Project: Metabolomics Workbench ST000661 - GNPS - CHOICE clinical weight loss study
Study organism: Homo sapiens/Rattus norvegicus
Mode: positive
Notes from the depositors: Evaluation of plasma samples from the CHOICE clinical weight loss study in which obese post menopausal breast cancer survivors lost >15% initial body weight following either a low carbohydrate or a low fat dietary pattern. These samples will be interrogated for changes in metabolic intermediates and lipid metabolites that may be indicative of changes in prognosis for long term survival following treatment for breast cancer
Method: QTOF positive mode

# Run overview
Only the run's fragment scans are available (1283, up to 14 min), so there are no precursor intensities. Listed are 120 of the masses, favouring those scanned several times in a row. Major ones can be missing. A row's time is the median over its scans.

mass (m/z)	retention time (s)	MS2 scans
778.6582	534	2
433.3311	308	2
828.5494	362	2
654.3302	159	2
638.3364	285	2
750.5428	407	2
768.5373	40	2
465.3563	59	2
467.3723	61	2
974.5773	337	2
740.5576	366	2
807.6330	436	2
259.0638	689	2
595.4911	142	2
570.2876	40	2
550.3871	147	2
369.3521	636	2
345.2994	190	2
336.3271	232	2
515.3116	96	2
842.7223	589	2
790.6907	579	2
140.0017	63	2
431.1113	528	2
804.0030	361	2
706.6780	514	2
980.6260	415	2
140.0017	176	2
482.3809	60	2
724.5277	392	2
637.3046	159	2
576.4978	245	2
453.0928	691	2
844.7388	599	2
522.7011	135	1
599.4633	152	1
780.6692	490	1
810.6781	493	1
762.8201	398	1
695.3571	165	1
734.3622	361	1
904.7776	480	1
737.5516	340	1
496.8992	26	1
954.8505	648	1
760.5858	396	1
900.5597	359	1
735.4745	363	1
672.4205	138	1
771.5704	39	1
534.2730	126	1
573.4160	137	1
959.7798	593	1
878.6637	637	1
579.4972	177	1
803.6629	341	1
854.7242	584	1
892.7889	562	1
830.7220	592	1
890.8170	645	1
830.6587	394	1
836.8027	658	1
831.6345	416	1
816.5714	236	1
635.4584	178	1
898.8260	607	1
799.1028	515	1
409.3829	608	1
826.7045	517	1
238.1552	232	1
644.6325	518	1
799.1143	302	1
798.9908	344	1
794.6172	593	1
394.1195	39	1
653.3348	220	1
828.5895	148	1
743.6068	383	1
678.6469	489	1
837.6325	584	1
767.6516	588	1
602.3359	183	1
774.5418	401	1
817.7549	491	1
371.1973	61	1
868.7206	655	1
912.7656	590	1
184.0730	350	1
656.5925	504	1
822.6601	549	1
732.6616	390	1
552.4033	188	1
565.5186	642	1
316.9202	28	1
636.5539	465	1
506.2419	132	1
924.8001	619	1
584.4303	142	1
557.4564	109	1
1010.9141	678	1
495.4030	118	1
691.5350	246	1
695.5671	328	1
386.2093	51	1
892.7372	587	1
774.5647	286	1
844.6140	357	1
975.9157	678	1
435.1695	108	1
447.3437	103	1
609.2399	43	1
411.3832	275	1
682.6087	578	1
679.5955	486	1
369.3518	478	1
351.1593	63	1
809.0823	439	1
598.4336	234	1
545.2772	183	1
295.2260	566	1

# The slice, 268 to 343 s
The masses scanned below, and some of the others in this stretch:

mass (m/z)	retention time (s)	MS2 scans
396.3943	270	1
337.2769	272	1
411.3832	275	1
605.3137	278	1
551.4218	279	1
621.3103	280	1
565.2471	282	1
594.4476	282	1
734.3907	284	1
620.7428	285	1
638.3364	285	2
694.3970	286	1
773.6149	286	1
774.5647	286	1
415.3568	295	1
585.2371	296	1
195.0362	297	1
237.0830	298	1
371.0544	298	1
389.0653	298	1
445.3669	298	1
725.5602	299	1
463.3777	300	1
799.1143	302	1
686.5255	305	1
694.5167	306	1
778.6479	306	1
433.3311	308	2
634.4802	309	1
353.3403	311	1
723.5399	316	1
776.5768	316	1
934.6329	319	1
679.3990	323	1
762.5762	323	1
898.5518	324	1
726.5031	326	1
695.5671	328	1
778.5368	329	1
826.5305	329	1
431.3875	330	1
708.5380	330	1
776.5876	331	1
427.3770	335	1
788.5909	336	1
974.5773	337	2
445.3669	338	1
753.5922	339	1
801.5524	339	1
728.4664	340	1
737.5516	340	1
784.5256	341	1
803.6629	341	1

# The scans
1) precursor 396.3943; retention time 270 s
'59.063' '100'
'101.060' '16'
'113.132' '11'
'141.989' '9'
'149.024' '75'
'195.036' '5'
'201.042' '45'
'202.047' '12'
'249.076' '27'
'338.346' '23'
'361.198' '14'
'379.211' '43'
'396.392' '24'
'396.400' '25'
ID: Fragments with one fitting formula: 113.132 C8H17+, 101.060 C5H9O2+.

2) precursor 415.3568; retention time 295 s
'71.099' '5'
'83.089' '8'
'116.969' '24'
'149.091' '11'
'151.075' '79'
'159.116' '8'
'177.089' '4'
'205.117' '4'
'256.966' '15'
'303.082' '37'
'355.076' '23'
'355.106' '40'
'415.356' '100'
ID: Tentative composition C28H47O2+.

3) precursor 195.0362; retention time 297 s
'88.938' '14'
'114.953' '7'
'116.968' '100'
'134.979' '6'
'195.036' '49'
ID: Likely inorganic or metal-containing ion.

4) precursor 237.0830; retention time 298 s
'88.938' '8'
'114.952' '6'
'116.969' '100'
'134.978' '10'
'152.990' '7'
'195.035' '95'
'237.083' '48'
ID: Likely inorganic or metal-containing ion.

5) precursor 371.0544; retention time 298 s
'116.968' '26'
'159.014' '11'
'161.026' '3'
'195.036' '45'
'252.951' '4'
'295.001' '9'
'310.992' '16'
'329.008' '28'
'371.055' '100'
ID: Likely metal adduct ion.

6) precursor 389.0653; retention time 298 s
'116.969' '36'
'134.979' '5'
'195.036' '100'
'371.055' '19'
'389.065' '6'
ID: Possibly a dimer of the ion at 195.036. Candidate ion formulas, none certain: C19H13F3N2O2P+, score 0.47. Precursor loses H2O to 371.055.

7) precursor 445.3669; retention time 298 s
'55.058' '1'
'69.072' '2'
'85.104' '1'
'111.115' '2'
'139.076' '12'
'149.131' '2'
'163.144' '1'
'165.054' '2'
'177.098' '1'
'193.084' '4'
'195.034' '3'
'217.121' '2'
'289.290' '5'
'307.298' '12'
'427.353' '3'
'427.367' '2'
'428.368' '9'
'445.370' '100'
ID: Tentative composition C29H49O3+.
Peaks: 445.370: C29H49O3+ (precursor); 428.368: C29H48O2+•; 307.298: C21H39O+; 289.290: C21H37+; 217.121: C14H17O2+; 165.054: C9H9O3+; 139.076: C8H11O2+
Structure candidates for C29H48O3 [M+H]+, most likely first: Cc1c(C)c2c(c(C)c1O)CC(=O)C(C)(CCCC(C)CCCC(C)CCCC(C)C)O2 (7%); Cc1c(C)c2c(c(C=O)c1O)CCC(C)(CCCC(C)CCCC(C)CCCC(C)C)O2 (6%); Cc1c(C)c2c(c(C)c1O)C(=O)CC(C)(CCCC(C)CCCC(C)CCCC(C)C)O2 (4%); none of these (83%)

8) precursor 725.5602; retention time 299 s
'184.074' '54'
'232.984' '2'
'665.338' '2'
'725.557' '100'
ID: Likely the lipid SM 36:4;O2 (C41H77N2O6P, [M+H]+).
Peaks: 725.557: C41H78N2O6P+ (precursor); 184.074: C5H15NO4P+

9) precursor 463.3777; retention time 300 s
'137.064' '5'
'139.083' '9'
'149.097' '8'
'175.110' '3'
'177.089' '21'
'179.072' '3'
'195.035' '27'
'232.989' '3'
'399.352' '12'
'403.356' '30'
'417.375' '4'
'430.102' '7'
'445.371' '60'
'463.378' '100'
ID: Ion formula C29H51O4+; adduct and structure open. This scan alone may not settle the call.

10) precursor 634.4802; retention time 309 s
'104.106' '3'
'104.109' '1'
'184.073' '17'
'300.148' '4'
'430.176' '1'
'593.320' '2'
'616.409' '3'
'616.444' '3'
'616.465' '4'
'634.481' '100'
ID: Lipid LPC 26:1 (C34H68NO7P, [M+H]+); chains and positions are not fixed. This scan alone may not settle the call.
Peaks: 634.481: C34H69NO7P+ (precursor); 300.148: C15H25O4P+•; 184.073: C5H15NO4P+

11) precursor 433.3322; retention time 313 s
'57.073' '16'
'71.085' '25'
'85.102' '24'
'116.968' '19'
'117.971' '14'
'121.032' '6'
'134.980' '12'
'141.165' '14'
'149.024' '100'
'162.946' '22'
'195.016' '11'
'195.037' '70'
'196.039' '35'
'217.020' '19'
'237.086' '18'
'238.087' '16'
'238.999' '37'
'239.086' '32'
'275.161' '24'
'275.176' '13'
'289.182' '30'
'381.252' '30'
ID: Tentative composition C27H45O4+. This scan alone may not settle the call.

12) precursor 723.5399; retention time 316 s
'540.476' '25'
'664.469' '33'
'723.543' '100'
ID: A weak lead: SM 34:2;O2, C39H77N2O6P, [M+Na]+.
Peaks: 723.543: C39H77N2NaO6P+ (precursor); 664.469: C36H68NNaO6P+

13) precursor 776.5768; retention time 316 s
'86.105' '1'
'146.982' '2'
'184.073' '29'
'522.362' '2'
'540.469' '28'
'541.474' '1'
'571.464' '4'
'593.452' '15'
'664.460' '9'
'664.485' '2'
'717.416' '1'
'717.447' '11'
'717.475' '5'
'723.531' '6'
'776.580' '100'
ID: Tentative composition C45H80N2O6P+. The selected precursor is its M+1 isotope peak.

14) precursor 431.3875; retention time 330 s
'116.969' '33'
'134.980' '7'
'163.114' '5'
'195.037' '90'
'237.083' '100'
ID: Tentative composition C29H51O2+. Some main peaks are unassigned, so the spectrum may be mixed.

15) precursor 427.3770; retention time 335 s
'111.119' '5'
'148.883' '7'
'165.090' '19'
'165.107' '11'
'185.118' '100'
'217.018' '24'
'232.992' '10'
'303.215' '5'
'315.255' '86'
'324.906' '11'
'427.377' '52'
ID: Likely formula C26H50O4 ([M+H]+, ion C26H51O4+). Likely class: Fatty Acyls.
Peaks: 427.377: C26H51O4+ (precursor); 315.255: C18H35O4+; 185.118: C10H17O3+
Structure candidates for C26H50O4 [M+H]+, most likely first: Dioctyl sebacate, CCCCCCCCOC(=O)CCCCCCCCC(=O)OCCCCCCCC (23%); bis (2ethylhexyl) sebacate, CCCCC(CC)COC(=O)CCCCCCCCC(=O)OCC(CC)CCCC (8%); bis(6-methylheptyl) decanedioate, CC(C)CCCCCOC(=O)CCCCCCCCC(=O)OCCCCCC(C)C (3%); none of these (66%)

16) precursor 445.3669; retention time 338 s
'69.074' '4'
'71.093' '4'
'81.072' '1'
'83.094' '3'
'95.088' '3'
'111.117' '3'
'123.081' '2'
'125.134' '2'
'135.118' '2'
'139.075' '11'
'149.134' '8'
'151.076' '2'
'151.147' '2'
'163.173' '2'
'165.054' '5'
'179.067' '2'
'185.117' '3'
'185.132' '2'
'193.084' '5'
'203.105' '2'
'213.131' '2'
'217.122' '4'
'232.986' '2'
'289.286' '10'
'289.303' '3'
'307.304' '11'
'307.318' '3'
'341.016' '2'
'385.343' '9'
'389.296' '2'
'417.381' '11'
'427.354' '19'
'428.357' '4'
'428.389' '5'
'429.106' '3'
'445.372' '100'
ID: Tentative composition C29H49O3+.

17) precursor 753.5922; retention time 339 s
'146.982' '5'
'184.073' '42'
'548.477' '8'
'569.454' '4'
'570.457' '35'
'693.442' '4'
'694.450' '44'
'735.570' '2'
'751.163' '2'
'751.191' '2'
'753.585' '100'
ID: Tentative composition C43H82N2O6P+.
Peaks: 753.585: C43H82N2O6P+ (precursor); 184.073: C5H15NO4P+

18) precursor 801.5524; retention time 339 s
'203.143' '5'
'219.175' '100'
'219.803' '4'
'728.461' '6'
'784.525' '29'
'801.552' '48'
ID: Tentatively Irganox 3114, CC(C)(C)c1cc(Cn2c(=O)n(Cc3cc(C(C)(C)C)c(O)c(C(C)(C)C)c3)c(=O)n(Cc3cc(C(C)(C)C)c(O)c(C(C)(C)C)c3)c2=O)cc(C(C)(C)C)c1O (C48H69N3O6, [M+NH4]+). Likely class: Benzene and substituted derivatives.
Peaks: 801.552: C48H73N4O6+ (precursor); 784.525: C48H70N3O6+; 728.461: C44H62N3O6+; 219.175: C15H23O+; 203.143: C14H19O+
Structure candidates for C48H69N3O6 [M+NH4]+, most likely first: Irganox 3114, CC(C)(C)c1cc(Cn2c(=O)n(Cc3cc(C(C)(C)C)c(O)c(C(C)(C)C)c3)c(=O)n(Cc3cc(C(C)(C)C)c(O)c(C(C)(C)C)c3)c2=O)cc(C(C)(C)C)c1O (66%); none of these (34%)

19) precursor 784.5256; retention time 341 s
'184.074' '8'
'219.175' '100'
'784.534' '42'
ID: Appears at about the same time as scan 18, and the two masses fit one molecule, C48H69N3O6, as [M+NH4]+ there and [M+H]+ here. Tentatively Irganox 3114, CC(C)(C)c1cc(Cn2c(=O)n(Cc3cc(C(C)(C)C)c(O)c(C(C)(C)C)c3)c(=O)n(Cc3cc(C(C)(C)C)c(O)c(C(C)(C)C)c3)c2=O)cc(C(C)(C)C)c1O (C48H69N3O6, [M+H]+). Likely class: Benzene and substituted derivatives.
Peaks: 784.534: C48H70N3O6+ (precursor); 219.175: C15H23O+
Structure candidates for C48H69N3O6 [M+H]+, most likely first: Irganox 3114, CC(C)(C)c1cc(Cn2c(=O)n(Cc3cc(C(C)(C)C)c(O)c(C(C)(C)C)c3)c(=O)n(Cc3cc(C(C)(C)C)c(O)c(C(C)(C)C)c3)c2=O)cc(C(C)(C)C)c1O (60%); CC(C)(C)c1cc(Cn2c(=O)n(Cc3cc(C(C)(C)C)c(O)c(C(C)(C)C)c3)c(=O)n(Cc3ccc(C(C)(C)C)c(O)c3C(C)(C)C)c2=O)cc(C(C)(C)C)c1O (3%); none of these (37%)

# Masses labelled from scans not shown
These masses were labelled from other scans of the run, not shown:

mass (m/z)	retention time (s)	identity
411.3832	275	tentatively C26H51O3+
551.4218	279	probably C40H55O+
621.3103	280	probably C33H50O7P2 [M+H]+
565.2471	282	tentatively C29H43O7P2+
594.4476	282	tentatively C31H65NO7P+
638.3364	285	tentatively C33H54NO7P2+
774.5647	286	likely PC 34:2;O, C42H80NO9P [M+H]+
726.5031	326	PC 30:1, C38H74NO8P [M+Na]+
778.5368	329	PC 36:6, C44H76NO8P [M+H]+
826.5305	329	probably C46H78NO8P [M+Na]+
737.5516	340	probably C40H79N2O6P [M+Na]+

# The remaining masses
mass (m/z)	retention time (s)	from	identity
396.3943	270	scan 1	unknown
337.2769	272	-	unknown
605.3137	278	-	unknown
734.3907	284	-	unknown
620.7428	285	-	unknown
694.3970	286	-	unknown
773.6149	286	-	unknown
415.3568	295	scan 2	tentatively C28H47O2+
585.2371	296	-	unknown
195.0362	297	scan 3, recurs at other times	probably an inorganic or metal-containing ion (perhaps background, or a peak's tail)
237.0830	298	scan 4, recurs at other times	probably an inorganic or metal-containing ion (perhaps background, or a peak's tail)
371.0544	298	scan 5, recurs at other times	probably a metal adduct ion (perhaps background, or a peak's tail)
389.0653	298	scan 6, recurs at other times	unknown (perhaps background, or a peak's tail)
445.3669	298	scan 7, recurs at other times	tentatively C29H49O3+ (perhaps background, or a peak's tail)
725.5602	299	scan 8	likely SM 36:4;O2, C41H77N2O6P [M+H]+
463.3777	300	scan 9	probably C29H51O4+
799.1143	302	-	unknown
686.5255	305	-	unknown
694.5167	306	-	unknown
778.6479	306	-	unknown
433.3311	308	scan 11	tentatively C27H45O4+
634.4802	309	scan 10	likely LPC 26:1, C34H68NO7P [M+H]+
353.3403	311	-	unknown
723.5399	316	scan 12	tentatively SM 34:2;O2, C39H77N2O6P [M+Na]+
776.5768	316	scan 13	perhaps an isotope peak of C45H80N2O6P+
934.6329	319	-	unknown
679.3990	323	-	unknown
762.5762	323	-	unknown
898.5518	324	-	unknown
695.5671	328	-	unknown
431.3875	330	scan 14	tentatively C29H51O2+ (the spectrum may be mixed)
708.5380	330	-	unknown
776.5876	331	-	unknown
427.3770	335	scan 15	probably C26H50O4 [M+H]+
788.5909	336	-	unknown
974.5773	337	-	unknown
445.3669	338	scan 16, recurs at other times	tentatively C29H49O3+ (perhaps background, or a peak's tail)
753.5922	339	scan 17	tentatively C43H82N2O6P+
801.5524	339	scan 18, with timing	probably [M+NH4]+ of the molecule that gives 784.5256 (tentatively Irganox 3114), usually a lab contaminant
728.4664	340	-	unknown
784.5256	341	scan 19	tentatively Irganox 3114, C48H69N3O6 [M+H]+, usually a lab contaminant
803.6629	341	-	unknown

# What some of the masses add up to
- At 341 s, 2 masses probably come from one molecule, tentatively Irganox 3114 (C48H69N3O6), usually a lab contaminant: 784.5256 [M+H]+ and 801.5524 [M+NH4]+.